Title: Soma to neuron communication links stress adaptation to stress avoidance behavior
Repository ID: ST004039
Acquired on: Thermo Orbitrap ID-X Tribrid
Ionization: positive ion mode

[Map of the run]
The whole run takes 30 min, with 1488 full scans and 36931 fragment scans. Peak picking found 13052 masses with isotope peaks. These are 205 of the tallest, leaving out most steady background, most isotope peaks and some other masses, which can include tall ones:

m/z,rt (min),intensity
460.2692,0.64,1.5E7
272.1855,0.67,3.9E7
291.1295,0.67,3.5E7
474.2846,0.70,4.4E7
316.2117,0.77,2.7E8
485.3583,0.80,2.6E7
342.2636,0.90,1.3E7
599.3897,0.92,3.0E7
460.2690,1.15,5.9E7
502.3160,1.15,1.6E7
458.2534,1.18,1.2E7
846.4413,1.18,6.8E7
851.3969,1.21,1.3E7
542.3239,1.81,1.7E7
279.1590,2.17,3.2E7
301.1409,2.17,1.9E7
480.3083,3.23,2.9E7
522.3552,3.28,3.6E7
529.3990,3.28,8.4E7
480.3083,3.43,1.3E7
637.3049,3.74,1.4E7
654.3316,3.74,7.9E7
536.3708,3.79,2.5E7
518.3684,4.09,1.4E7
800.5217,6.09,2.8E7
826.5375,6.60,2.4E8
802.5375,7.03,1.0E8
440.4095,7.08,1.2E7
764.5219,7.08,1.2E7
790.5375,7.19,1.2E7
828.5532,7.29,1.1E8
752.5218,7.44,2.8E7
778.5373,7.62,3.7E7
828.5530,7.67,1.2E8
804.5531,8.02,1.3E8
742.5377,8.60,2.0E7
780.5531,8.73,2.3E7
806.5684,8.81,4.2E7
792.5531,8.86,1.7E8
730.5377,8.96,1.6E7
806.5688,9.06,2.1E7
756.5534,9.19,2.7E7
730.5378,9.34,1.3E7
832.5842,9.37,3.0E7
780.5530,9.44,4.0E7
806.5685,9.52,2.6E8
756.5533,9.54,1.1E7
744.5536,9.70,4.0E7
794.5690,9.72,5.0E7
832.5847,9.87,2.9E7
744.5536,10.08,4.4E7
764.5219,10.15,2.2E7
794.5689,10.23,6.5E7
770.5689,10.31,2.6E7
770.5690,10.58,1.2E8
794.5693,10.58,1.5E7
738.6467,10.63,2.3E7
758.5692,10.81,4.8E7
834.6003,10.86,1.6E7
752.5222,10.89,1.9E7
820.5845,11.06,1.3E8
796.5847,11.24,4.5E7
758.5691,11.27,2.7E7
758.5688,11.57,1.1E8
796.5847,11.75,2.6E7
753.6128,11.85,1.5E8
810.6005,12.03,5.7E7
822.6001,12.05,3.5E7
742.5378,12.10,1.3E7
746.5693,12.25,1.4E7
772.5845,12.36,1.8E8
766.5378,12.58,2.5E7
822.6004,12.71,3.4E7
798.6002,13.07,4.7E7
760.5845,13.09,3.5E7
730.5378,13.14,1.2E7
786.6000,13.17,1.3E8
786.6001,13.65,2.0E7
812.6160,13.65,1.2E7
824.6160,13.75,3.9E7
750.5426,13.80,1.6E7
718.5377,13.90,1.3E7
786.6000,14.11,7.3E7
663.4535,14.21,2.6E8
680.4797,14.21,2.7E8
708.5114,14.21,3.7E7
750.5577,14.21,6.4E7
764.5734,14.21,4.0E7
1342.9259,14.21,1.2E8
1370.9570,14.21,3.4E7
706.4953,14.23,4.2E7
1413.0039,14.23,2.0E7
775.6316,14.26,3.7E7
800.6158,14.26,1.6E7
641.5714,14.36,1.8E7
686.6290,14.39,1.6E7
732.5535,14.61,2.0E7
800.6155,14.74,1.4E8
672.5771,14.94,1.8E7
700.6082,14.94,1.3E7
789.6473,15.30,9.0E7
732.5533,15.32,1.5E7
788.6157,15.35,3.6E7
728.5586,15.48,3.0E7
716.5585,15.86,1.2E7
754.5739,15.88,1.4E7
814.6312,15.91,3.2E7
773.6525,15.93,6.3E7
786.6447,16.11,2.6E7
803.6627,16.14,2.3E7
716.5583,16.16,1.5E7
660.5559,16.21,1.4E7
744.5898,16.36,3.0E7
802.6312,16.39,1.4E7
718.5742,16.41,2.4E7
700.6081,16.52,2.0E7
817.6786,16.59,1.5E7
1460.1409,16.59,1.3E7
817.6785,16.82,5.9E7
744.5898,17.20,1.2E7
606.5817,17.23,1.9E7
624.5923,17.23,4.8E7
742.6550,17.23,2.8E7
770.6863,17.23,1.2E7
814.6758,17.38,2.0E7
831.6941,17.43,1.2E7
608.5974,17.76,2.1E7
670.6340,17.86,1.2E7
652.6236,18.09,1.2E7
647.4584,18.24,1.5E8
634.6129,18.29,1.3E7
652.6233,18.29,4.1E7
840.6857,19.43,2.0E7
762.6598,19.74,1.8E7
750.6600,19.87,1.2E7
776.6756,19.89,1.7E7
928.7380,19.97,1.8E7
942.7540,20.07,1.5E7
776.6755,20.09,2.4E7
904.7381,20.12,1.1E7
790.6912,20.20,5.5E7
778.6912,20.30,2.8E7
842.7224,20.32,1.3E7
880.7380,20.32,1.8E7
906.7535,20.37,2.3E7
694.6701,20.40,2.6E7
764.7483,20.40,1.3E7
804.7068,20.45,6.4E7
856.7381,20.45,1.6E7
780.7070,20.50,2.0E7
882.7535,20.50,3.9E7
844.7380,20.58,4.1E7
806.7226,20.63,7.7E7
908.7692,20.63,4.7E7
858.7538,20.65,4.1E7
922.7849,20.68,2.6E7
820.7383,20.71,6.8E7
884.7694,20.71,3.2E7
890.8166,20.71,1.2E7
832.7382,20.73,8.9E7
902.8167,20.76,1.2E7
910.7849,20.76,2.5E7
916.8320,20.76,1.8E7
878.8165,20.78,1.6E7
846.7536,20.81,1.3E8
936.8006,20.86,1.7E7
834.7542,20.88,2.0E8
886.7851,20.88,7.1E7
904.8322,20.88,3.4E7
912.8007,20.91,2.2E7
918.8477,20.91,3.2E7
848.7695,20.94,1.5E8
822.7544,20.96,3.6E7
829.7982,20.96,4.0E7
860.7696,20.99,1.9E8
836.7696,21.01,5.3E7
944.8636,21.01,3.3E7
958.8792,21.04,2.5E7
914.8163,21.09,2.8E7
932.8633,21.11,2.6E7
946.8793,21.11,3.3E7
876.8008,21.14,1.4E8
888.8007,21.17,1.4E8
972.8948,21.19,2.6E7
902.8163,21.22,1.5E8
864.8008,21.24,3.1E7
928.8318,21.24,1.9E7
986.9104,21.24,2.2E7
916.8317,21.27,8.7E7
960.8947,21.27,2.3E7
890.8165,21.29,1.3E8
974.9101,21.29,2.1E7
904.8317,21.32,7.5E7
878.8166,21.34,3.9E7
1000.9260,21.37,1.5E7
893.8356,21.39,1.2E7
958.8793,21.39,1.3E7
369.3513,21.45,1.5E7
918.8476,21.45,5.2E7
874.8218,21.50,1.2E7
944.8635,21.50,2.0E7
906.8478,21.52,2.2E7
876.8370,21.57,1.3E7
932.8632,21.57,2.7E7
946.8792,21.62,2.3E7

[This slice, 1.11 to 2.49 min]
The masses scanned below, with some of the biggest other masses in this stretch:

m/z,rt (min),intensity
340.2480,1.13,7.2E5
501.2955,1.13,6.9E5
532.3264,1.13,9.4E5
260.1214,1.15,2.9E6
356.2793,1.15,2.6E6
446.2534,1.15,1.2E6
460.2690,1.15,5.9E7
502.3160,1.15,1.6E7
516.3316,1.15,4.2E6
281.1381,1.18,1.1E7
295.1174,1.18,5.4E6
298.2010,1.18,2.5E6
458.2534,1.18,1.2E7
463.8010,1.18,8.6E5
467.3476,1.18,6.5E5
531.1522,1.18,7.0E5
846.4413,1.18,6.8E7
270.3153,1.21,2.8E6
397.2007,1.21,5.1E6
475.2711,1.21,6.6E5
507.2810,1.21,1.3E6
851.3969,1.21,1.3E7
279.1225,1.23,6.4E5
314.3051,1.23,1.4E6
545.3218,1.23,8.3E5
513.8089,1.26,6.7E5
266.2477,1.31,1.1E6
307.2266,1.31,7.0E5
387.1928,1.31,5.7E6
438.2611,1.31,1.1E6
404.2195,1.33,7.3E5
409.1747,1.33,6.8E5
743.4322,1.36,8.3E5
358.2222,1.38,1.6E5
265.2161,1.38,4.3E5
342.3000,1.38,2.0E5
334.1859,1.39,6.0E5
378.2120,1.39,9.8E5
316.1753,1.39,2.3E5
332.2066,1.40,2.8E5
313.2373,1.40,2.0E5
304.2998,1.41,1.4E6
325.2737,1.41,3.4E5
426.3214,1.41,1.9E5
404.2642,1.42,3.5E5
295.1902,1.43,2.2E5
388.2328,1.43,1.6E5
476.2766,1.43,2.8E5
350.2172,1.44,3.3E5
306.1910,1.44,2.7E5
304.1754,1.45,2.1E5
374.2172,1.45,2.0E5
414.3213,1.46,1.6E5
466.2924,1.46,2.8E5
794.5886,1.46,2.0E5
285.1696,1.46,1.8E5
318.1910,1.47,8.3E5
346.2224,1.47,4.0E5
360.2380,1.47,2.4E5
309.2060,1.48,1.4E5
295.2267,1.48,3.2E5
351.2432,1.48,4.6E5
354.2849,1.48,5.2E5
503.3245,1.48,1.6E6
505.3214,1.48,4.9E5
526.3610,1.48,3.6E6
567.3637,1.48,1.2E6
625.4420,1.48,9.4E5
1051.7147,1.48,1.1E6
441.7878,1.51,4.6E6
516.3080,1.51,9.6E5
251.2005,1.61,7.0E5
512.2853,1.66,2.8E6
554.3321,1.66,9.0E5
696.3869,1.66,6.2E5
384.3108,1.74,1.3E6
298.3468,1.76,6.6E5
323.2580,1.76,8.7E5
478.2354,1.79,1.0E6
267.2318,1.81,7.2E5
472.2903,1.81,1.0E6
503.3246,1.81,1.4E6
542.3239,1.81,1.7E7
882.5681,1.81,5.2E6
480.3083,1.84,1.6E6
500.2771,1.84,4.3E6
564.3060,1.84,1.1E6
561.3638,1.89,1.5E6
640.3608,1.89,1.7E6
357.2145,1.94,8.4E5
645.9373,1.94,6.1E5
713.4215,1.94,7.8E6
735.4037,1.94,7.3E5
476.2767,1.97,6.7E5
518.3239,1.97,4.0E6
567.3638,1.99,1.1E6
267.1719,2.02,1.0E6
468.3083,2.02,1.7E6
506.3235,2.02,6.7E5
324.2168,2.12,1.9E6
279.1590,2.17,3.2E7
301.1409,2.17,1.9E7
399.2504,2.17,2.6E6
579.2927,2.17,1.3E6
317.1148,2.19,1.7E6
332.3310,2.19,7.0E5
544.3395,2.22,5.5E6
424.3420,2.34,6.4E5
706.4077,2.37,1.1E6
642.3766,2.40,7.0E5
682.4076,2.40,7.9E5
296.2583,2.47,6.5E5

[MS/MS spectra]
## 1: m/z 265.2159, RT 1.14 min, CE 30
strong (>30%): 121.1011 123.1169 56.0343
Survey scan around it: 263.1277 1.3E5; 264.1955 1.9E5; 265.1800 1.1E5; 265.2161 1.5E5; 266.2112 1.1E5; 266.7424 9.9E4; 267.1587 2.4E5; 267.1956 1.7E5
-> The ion is C17H29O2+. (p = 0.91).
Peak formulas, by exact mass:
  123.1169: C9H15+
  121.1011: C9H13+
Structure candidates for C17H28O2 [M+H]+, most likely first:
  Isolongifolol, acetate, CC(=O)OCC1C2CCC3C2C(C)(C)CCCC13C (18%)
  none of these (82%)

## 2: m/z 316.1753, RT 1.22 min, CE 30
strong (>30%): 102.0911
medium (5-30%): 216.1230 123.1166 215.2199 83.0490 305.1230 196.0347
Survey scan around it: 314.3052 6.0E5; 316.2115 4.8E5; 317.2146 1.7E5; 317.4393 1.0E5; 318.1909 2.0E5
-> The ion is C15H26NO6+. (p = 0.94).
Peak formulas, by exact mass:
  216.1230: C10H18NO4+
  123.1166: C9H15+
  102.0911: C5H12NO+
  83.0490: C5H7O+

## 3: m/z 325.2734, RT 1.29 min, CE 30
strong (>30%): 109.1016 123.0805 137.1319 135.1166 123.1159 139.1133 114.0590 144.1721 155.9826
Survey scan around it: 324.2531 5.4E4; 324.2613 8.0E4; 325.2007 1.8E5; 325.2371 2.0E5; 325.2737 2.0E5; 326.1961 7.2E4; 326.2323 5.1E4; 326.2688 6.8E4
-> Ion formula probably C20H37O3+. (p = 0.65) The spectrum may be mixed.
Peak formulas, by exact mass:
  137.1319: C10H17+
  135.1166: C10H15+
  123.1159: C9H15+
  123.0805: C8H11O+
  109.1016: C8H13+
Structure candidates for C20H36O3 [M+H]+, most likely first:
  CC(=CCCC(C)CCOC1CCCCO1)CCC1OC1(C)C (10%)
  3,7,11,15-tetramethylhexadeca-2,10,14-triene-1,7,12-triol, CC(C)=CCC(O)C(C)=CCCC(C)(O)CCCC(C)=CCO (6%)
  3,7,11,15-tetramethylhexadeca-2,10,14-triene-1,7,13-triol, CC(C)=CC(O)CC(C)=CCCC(C)(O)CCCC(C)=CCO (4%)
  none of these (80%)

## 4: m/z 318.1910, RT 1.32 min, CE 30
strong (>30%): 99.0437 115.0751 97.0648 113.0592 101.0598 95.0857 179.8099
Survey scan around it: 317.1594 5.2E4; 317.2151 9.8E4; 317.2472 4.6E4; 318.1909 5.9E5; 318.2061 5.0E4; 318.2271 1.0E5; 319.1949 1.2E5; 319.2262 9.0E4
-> Ion formula probably C15H28NO6+. (p = 0.87).
Peak formulas, by exact mass:
  115.0751: C6H11O2+
  113.0592: C6H9O2+
  101.0598: C5H9O2+
  99.0437: C5H7O2+
  97.0648: C6H9O+
  95.0857: C7H11+

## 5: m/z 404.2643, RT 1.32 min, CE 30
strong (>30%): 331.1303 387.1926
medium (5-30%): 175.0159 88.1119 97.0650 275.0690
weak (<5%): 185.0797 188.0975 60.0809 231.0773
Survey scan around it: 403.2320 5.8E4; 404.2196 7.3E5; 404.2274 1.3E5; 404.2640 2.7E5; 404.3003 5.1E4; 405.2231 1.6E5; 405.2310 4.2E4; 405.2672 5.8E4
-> Ion formula probably C20H38NO7+. A better scan would help confirm this. Some main peaks are unassigned, so the spectrum may be mixed. The spectrum may be mixed.

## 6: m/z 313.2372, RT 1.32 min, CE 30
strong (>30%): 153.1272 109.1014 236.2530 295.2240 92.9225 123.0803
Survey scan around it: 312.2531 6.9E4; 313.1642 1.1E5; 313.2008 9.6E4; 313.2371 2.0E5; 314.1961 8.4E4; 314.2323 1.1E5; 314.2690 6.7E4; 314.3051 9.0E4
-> The ion is C18H33O4+. (p = 0.99).
Peak formulas, by exact mass:
  153.1272: C10H17O+
  123.0803: C8H11O+
  109.1014: C8H13+

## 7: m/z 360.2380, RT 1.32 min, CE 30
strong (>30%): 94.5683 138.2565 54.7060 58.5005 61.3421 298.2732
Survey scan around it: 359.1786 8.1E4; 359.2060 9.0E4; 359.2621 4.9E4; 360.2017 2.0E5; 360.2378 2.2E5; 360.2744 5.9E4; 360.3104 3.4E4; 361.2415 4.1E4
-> Ion formula probably C18H34NO6+. A better scan would help confirm this. Some main peaks are unassigned, so the spectrum may be mixed. The spectrum may be mixed.

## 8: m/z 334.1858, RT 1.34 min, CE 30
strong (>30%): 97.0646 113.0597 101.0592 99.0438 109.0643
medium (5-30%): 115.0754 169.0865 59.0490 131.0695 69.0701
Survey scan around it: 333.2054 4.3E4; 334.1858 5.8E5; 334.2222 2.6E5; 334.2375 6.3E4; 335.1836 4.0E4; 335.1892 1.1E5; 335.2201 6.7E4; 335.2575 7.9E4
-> The ion is C15H28NO7+. (p = 0.97).
Peak formulas, by exact mass:
  169.0865: C9H13O3+
  131.0695: C6H11O3+
  115.0754: C6H11O2+
  113.0597: C6H9O2+
  109.0643: C7H9O+
  101.0592: C5H9O2+
  99.0438: C5H7O2+
  97.0646: C6H9O+
  69.0701: C5H9+
  59.0490: C3H7O+

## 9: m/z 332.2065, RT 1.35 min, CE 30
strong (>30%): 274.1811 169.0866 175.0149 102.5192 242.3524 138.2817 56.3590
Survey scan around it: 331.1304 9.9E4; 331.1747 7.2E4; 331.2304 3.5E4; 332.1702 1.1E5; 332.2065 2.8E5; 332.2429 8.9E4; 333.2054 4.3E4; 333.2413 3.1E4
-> Ion formula probably C16H30NO6+. A better scan would help confirm this. Some main peaks are unassigned, so the spectrum may be mixed.

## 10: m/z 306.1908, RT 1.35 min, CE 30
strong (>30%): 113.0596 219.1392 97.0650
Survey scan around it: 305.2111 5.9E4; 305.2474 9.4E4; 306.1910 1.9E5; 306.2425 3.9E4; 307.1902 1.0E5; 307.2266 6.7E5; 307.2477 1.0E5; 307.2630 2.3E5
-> Ion formula probably C14H28NO6+. (p = 0.71).
Peak formulas, by exact mass:
  113.0596: C6H9O2+
  97.0650: C6H9O+
Structure candidates for C14H24O6 [M+NH4]+, most likely first:
  C=COCCOCCOCCOCCOC(=O)C(=C)C (15%)
  none of these (85%)

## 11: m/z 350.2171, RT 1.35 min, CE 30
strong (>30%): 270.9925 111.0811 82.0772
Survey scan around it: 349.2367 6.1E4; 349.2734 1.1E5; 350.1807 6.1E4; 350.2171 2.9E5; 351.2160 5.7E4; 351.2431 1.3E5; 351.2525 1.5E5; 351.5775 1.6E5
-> Ion formula probably C16H32NO7+. A better scan would help confirm this. (p = 0.89).
Peak formulas, by exact mass:
  111.0811: C7H11O+

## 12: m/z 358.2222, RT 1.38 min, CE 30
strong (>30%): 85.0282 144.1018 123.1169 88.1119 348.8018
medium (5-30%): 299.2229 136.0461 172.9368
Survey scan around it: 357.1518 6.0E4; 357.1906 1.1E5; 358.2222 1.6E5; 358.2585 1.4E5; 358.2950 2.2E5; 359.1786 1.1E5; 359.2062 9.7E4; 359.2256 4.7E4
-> The ion is C18H32NO6+. (p = 0.98). Likely class: Fatty Acyls.
Peak formulas, by exact mass:
  144.1018: C7H14NO2+
  123.1169: C9H15+
  88.1119: C5H14N+
  85.0282: C4H5O2+

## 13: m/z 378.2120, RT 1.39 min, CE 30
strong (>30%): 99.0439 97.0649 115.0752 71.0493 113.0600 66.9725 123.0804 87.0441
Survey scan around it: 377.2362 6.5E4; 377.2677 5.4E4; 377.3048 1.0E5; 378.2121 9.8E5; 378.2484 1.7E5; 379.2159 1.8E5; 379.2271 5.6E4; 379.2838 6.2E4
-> Ion formula probably C17H32NO8+. (p = 0.65).
Peak formulas, by exact mass:
  123.0804: C8H11O+
  115.0752: C6H11O2+
  113.0600: C6H9O2+
  99.0439: C5H7O2+
  97.0649: C6H9O+
  87.0441: C4H7O2+
  71.0493: C4H7O+

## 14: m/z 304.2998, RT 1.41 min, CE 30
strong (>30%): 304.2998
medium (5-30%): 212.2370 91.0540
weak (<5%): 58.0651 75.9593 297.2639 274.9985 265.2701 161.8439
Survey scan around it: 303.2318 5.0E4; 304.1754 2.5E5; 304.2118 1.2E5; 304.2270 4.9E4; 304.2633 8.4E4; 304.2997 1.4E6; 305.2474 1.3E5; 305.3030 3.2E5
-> [M]+ of C21H38N: Benzododecinium, CCCCCCCCCCCC[N+](C)(C)Cc1ccccc1, or an isomer much like it. (p = 0.92). Likely class: Benzene and substituted derivatives.
Peak formulas, by exact mass:
  304.2998: C21H38N+ (precursor)
  212.2370: C14H30N+ (C7H8 lost)
  91.0540: C7H7+
  58.0651: C3H8N+

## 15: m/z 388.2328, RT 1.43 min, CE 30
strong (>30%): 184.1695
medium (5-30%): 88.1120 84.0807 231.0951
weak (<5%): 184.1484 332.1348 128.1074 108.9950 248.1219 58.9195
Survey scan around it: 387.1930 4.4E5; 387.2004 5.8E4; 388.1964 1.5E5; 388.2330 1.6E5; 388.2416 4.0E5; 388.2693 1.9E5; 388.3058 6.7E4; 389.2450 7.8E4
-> Ion formula probably C19H34NO7+. A better scan would help confirm this. (p = 0.84) The spectrum may be mixed.
Peak formulas, by exact mass:
  184.1695: C11H22NO+
  88.1120: C5H14N+
  84.0807: C5H10N+

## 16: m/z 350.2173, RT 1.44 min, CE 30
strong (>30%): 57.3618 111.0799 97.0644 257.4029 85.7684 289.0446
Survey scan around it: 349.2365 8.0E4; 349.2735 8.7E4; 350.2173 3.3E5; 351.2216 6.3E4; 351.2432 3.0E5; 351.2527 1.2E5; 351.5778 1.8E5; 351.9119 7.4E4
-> Ion formula probably C16H32NO7+. Some main peaks are unassigned, so the spectrum may be mixed.

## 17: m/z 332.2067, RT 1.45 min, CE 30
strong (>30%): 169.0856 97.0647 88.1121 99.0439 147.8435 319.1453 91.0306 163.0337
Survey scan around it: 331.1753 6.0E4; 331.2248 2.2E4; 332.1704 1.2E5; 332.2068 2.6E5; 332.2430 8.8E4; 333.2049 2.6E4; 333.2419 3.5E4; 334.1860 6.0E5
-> Ion formula probably C16H30NO6+. A better scan would help confirm this. (p = 0.71).
Peak formulas, by exact mass:
  169.0856: C9H13O3+
  99.0439: C5H7O2+
  97.0647: C6H9O+
  88.1121: C5H14N+

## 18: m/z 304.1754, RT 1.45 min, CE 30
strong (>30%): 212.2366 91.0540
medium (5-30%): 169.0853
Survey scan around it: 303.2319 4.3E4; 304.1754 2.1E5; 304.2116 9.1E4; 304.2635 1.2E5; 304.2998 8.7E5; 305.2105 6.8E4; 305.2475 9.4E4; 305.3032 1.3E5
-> Ion formula probably C14H26NO6+. A better scan would help confirm this. (p = 0.83) The spectrum may be mixed.
Peak formulas, by exact mass:
  169.0853: C9H13O3+
  91.0540: C7H7+

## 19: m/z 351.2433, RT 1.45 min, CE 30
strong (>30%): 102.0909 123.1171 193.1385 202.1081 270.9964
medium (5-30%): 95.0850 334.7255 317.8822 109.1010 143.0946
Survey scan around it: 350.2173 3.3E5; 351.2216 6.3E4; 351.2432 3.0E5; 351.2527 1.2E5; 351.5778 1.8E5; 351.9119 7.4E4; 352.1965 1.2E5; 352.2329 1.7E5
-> Small ions: 109.1010 C8H13+, 102.0909 C5H12NO+, 95.0850 C7H11+. No confident formula. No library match. The spectrum may be mixed.

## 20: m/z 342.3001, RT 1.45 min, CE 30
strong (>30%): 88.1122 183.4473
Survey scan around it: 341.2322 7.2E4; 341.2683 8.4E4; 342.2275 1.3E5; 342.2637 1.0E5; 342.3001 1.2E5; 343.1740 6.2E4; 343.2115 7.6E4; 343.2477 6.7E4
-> The ion is C20H40NO3+. A better scan would help confirm this. (p = 0.97) The spectrum may be mixed.
Peak formulas, by exact mass:
  88.1122: C5H14N+

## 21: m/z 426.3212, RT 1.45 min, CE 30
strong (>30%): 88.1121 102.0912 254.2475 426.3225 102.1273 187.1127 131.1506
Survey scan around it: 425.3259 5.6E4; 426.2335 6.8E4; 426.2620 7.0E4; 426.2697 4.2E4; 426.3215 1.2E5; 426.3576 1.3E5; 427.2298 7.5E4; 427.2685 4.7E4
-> Ion formula probably C24H44NO5+. A better scan would help confirm this. (p = 0.89) The spectrum may be mixed.
Peak formulas, by exact mass:
  426.3225: C24H44NO5+ (precursor)
  254.2475: C16H32NO+
  102.1273: C6H16N+
  102.0912: C5H12NO+
  88.1121: C5H14N+

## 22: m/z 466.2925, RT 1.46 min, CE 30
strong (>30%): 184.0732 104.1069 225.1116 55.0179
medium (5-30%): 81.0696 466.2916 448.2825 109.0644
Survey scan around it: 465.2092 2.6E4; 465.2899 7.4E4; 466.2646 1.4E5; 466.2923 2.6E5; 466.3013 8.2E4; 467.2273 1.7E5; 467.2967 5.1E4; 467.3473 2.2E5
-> A weak lead: LPC 14:1, C22H44NO7P, [M+H]+. (p = 0.63) The spectrum may be mixed.
Peak formulas, by exact mass:
  466.2916: C22H45NO7P+ (precursor)
  448.2825: C22H43NO6P+ (H2O lost)
  225.1116: C12H17O4+
  184.0732: C5H15NO4P+
  109.0644: C7H9O+
  104.1069: C5H14NO+
  81.0696: C6H9+
  55.0179: C3H3O+

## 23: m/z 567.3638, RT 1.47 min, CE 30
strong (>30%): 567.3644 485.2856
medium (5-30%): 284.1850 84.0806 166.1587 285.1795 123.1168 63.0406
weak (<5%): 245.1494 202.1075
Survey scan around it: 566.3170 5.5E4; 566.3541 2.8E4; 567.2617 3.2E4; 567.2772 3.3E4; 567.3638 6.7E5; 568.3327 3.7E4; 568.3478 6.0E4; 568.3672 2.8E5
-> Ion formula probably C30H51N2O8+. A better scan would help confirm this. (p = 0.73).
Peak formulas, by exact mass:
  567.3644: C30H51N2O8+ (precursor)
  485.2856: C24H41N2O8+ (C6H10 lost)
  285.1795: C14H25N2O4+
  284.1850: C15H26NO4+
  245.1494: C11H21N2O4+
  202.1075: C9H16NO4+
  166.1587: C11H20N+
  123.1168: C9H15+
  84.0806: C5H10N+

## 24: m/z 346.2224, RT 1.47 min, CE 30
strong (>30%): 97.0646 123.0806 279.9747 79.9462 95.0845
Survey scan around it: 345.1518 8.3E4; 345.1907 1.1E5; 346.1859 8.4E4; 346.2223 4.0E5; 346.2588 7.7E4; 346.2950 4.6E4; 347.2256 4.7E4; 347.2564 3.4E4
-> Ion formula probably C17H32NO6+. (p = 0.54).
Peak formulas, by exact mass:
  123.0806: C8H11O+
  97.0646: C6H9O+
  95.0845: C7H11+

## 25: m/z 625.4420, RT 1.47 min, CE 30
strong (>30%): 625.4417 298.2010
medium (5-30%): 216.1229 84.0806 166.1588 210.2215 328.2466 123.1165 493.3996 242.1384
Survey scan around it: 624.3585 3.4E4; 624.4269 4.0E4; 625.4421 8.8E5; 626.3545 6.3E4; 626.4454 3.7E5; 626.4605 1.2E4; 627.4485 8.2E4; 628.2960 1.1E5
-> Ranked ion formulas (unconfirmed): C34H61N2O8+ 0.89. Assuming C34H61N2O8+: peaks explained: 493.3996 C29H53N2O4+, 328.2466 C18H34NO4+, 298.2010 C16H28NO4+, 242.1384 C12H20NO4+, 216.1229 C10H18NO4+, 210.2215 C14H28N+, 166.1588 C11H20N+, 123.1165 C9H15+, 84.0806 C5H10N+. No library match.

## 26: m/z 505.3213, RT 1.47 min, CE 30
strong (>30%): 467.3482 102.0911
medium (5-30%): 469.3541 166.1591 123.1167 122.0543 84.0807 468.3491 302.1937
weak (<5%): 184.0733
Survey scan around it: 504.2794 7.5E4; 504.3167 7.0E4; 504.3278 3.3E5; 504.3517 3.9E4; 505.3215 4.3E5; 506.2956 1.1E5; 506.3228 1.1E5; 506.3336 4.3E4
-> Small ions: 166.1591 C11H20N+, 123.1167 C9H15+, 102.0911 C5H12NO+, 84.0807 C5H10N+. No confident formula. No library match.

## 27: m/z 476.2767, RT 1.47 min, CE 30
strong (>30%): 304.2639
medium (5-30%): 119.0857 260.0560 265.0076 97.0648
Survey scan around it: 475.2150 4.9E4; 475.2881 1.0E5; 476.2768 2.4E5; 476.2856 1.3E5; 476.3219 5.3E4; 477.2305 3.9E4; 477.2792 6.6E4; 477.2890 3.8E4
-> Ion formula probably C23H43NO7P+. The spectrum may be mixed.

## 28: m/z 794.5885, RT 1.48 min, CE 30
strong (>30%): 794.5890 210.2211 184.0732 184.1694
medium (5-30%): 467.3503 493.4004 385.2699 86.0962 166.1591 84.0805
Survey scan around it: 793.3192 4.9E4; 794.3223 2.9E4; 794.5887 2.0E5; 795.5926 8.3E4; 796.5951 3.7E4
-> Small ions: 166.1591 C11H20N+, 86.0962 C5H12N+, 84.0805 C5H10N+. Often a marker: 84.0805 (lysine or pipecolate immonium); isomers are possible. No confident formula. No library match.

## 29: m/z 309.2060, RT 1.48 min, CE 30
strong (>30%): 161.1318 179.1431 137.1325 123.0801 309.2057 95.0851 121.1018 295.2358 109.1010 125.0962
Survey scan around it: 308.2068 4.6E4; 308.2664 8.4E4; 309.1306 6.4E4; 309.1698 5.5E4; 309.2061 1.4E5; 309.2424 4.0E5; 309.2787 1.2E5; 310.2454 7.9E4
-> The ion is C18H29O4+. (p = 0.97).
Peak formulas, by exact mass:
  309.2057: C18H29O4+ (precursor)
  179.1431: C12H19O+
  161.1318: C12H17+
  137.1325: C10H17+
  125.0962: C8H13O+
  123.0801: C8H11O+
  121.1018: C9H13+
  109.1010: C8H13+
  95.0851: C7H11+
Structure candidates for C18H28O4 [M+H]+, most likely first:
  CC(C)=CCCC(C)=CCCC(C)=CCOC(=O)CC(=O)O (29%)
  COC1C=CC(C)C(O)=CC(=O)OC(C)C(C)CCC=C1C (3%)
  none of these (68%)

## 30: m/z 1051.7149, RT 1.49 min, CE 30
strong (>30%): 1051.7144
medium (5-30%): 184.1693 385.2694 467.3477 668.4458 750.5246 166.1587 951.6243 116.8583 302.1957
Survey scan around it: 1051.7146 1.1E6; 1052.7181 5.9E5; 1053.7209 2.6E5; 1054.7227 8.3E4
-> Small ions: 166.1587 C11H20N+. No confident formula. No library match.

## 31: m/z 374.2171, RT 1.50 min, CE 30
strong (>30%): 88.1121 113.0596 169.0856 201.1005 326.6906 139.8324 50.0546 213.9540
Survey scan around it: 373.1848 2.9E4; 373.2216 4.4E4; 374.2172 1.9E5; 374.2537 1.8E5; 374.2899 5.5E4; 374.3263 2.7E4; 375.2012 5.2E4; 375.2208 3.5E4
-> Ion formula probably C18H32NO7+. A better scan would help confirm this. The spectrum may be mixed.

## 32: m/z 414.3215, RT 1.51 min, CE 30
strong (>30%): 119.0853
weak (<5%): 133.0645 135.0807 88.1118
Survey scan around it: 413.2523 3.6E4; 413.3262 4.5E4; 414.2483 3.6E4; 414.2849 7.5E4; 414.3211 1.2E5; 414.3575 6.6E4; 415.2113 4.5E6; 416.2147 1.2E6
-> Ion formula probably C23H44NO5+. (p = 0.51) The spectrum may be mixed.
Peak formulas, by exact mass:
  119.0853: C9H11+

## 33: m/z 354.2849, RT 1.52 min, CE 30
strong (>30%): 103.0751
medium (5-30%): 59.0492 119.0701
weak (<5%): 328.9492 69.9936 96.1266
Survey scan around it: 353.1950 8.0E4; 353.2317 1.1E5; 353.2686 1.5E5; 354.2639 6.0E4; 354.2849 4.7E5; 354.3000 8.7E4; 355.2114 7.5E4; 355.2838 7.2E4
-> Likely formula C17H36O6 ([M+NH4]+, ion C17H40NO6+). (p = 0.91). Likely class: Organooxygen compounds.
Peak formulas, by exact mass:
  119.0701: C5H11O3+
  103.0751: C5H11O2+
  59.0492: C3H7O+
Structure candidates for C17H36O6 [M+NH4]+, most likely first:
  CCCCOCCOCCOCOCCOCCOCCCC (42%)
  none of these (58%)

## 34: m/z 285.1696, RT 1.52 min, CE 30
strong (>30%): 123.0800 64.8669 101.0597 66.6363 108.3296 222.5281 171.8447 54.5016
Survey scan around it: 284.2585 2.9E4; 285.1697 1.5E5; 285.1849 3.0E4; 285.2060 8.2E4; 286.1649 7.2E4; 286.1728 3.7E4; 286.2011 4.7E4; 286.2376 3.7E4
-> Ion formula probably C15H25O5+. Some main peaks are unassigned, so the spectrum may be mixed. The spectrum may be mixed.

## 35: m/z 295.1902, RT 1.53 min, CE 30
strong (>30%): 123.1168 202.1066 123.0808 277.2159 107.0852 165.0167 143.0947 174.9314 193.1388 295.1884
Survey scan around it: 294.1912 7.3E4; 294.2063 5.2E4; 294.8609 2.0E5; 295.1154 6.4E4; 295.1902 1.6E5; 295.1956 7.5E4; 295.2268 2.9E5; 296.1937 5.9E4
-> The ion is C17H27O4+. A better scan would help confirm this. The spectrum may be mixed.

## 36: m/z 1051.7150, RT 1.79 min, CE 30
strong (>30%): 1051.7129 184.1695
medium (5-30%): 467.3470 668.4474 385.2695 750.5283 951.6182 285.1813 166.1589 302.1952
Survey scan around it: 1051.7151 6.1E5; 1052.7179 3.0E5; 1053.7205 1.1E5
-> Small ions: 166.1589 C11H20N+. No confident formula. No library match.

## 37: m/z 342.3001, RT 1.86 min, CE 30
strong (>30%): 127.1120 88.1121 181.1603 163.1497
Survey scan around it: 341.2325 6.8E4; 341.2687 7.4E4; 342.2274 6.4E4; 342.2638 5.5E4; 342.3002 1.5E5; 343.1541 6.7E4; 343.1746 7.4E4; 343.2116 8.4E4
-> Ion formula probably C20H40NO3+. (p = 0.60) The spectrum may be mixed.
Peak formulas, by exact mass:
  127.1120: C8H15O+
  88.1121: C5H14N+

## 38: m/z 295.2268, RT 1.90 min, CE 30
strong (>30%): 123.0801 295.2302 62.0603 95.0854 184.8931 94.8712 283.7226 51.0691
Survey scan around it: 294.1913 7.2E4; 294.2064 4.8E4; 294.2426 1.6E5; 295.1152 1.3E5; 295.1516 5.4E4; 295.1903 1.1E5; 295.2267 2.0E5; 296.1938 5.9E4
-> Ion formula probably C18H31O3+. A better scan would help confirm this. The spectrum may be mixed.

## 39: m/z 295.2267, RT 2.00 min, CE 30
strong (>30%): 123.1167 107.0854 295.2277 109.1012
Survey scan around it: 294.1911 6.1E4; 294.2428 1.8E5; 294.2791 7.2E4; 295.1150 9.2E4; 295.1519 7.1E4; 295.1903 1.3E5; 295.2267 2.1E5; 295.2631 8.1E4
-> The ion is C18H31O3+. (p = 0.98).
Peak formulas, by exact mass:
  295.2277: C18H31O3+ (precursor)
  123.1167: C9H15+
  109.1012: C8H13+
  107.0854: C8H11+

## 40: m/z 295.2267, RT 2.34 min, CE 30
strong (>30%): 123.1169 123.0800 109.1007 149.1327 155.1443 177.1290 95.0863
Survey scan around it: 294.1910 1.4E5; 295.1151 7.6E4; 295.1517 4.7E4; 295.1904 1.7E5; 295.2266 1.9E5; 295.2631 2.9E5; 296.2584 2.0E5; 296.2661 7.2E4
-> The ion is C18H31O3+. (p = 0.98).
Peak formulas, by exact mass:
  149.1327: C11H17+
  123.1169: C9H15+
  123.0800: C8H11O+
  109.1007: C8H13+
  95.0863: C7H11+

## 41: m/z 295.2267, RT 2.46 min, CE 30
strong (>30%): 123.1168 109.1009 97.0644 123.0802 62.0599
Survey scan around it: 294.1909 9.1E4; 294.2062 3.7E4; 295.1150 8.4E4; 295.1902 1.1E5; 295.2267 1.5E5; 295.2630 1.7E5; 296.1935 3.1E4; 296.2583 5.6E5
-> The ion is C18H31O3+. (p = 0.99).
Peak formulas, by exact mass:
  123.1168: C9H15+
  123.0802: C8H11O+
  109.1009: C8H13+
  97.0644: C6H9O+

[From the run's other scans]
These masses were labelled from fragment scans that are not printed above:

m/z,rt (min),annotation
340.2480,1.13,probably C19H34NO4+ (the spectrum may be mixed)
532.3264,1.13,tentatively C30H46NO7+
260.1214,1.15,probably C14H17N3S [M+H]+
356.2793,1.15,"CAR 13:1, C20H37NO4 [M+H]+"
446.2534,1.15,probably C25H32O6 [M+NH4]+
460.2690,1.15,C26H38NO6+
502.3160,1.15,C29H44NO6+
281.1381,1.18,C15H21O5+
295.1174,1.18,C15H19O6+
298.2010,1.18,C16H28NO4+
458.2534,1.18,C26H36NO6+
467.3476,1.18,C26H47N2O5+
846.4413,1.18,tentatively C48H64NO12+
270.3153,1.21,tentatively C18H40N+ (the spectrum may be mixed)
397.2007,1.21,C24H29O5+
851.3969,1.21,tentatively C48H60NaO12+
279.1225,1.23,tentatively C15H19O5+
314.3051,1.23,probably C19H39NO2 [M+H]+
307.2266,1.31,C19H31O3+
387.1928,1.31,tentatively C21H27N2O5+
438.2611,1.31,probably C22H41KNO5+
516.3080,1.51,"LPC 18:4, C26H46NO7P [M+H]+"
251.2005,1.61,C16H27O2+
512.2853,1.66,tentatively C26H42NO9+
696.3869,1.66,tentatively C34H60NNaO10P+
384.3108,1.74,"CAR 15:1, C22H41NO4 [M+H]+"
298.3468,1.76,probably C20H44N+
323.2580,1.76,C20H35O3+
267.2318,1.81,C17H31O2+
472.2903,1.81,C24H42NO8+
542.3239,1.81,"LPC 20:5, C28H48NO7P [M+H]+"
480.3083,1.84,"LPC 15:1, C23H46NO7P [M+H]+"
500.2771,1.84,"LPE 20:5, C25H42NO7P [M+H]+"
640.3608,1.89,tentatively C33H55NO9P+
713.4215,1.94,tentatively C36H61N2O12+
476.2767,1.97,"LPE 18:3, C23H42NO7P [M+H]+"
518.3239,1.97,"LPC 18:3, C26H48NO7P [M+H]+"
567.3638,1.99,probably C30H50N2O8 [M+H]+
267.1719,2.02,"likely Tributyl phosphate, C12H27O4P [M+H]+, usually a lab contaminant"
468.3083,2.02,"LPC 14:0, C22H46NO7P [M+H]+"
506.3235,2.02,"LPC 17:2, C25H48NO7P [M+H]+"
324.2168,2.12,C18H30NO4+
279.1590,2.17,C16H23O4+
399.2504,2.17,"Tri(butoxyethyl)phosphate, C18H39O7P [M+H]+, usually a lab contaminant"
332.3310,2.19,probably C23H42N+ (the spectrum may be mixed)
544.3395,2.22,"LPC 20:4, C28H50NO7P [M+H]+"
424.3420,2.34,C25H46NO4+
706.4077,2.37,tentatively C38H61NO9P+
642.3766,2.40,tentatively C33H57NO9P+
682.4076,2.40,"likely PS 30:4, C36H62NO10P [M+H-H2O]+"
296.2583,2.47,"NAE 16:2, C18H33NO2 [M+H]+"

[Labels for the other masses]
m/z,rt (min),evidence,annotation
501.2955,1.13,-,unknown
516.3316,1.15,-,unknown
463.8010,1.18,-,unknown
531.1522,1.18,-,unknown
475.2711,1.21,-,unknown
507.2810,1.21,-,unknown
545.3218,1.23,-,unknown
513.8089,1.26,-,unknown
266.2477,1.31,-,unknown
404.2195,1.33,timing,probably [M+NH4]+ of the molecule that gives 387.1928 (tentatively C21H26N2O5)
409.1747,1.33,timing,probably [M+Na]+ of the molecule that gives 387.1928 (tentatively C21H26N2O5)
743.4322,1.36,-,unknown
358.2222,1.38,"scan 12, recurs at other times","C18H32NO6+ (perhaps background, or a peak's tail)"
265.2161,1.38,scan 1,C17H29O2+
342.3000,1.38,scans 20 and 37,probably C20H40NO3+ (the spectrum may be mixed)
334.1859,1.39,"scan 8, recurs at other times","C15H28NO7+ (perhaps background, or a peak's tail)"
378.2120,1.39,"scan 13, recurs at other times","tentatively C17H32NO8+ (perhaps background, or a peak's tail)"
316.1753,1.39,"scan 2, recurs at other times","C15H26NO6+ (perhaps background, or a peak's tail)"
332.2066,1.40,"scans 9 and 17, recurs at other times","tentatively C16H30NO6+ (the spectrum may be mixed) (perhaps background, or a peak's tail)"
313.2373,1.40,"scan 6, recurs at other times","C18H33O4+ (perhaps background, or a peak's tail)"
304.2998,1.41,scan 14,"Benzododecinium or an isomer, C21H38N [M]+, usually a lab contaminant"
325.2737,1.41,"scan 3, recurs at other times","tentatively C20H37O3+ (the spectrum may be mixed) (perhaps background, or a peak's tail)"
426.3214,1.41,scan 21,tentatively C24H44NO5+ (the spectrum may be mixed)
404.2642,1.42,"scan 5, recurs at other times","tentatively C20H38NO7+ (the spectrum may be mixed) (perhaps background, or a peak's tail)"
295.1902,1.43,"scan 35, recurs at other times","probably C17H27O4+ (the spectrum may be mixed) (perhaps background, or a peak's tail)"
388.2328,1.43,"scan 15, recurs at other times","tentatively C19H34NO7+ (the spectrum may be mixed) (perhaps background, or a peak's tail)"
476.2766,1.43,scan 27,tentatively C23H43NO7P+ (the spectrum may be mixed)
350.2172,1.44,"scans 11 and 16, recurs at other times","tentatively C16H32NO7+ (perhaps background, or a peak's tail)"
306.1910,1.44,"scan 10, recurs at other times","tentatively C14H28NO6+ (perhaps background, or a peak's tail)"
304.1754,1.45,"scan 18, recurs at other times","tentatively C14H26NO6+ (the spectrum may be mixed) (perhaps background, or a peak's tail)"
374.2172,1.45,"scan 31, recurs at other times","tentatively C18H32NO7+ (the spectrum may be mixed) (perhaps background, or a peak's tail)"
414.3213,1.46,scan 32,tentatively C23H44NO5+ (the spectrum may be mixed)
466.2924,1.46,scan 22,"tentatively LPC 14:1, C22H44NO7P [M+H]+ (the spectrum may be mixed)"
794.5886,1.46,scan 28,unknown
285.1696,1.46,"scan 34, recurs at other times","tentatively C15H25O5+ (the spectrum may be mixed) (perhaps background, or a peak's tail)"
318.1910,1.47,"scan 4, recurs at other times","tentatively C15H28NO6+ (perhaps background, or a peak's tail)"
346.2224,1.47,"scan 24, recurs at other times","tentatively C17H32NO6+ (perhaps background, or a peak's tail)"
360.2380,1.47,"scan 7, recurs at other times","tentatively C18H34NO6+ (the spectrum may be mixed) (perhaps background, or a peak's tail)"
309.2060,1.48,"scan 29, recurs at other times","C18H29O4+ (perhaps background, or a peak's tail)"
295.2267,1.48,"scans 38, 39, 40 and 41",tentatively C18H31O3+ (the spectrum may be mixed)
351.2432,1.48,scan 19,unknown
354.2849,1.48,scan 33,probably C17H36O6 [M+NH4]+
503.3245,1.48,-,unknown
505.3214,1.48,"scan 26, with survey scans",probably an isotope peak of 503.3245
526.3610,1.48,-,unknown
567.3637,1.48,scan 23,tentatively C30H51N2O8+
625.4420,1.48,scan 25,unknown
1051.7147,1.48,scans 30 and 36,unknown
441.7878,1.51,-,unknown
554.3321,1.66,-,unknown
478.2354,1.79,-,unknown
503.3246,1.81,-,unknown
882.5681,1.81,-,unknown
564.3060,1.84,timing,probably [M+Na]+ of the molecule that gives 542.3239 (LPC 20:5)
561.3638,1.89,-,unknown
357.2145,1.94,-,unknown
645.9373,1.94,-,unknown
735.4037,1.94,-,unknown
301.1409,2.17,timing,probably [M+Na]+ of the molecule that gives 279.1590 (C16H22O4)
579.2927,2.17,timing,probably [2M+Na]+ of the molecule that gives 279.1590 (C16H22O4)
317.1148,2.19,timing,probably [M+K]+ of the molecule that gives 279.1590 (C16H22O4)

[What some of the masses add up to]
- At 1.31 min, 3 masses probably come from one molecule, C21H26N2O5: 387.1928 [M+H]+, 409.1747 [M+Na]+ and 404.2195 [M+NH4]+.
- At 1.81 min, 2 masses probably come from one molecule, LPC 20:5 (C28H48NO7P): 542.3239 [M+H]+ and 564.3060 [M+Na]+.
- At 2.17 min, 4 masses probably come from one molecule, C16H22O4: 279.1590 [M+H]+, 301.1409 [M+Na]+, 317.1148 [M+K]+ and 579.2927 [2M+Na]+.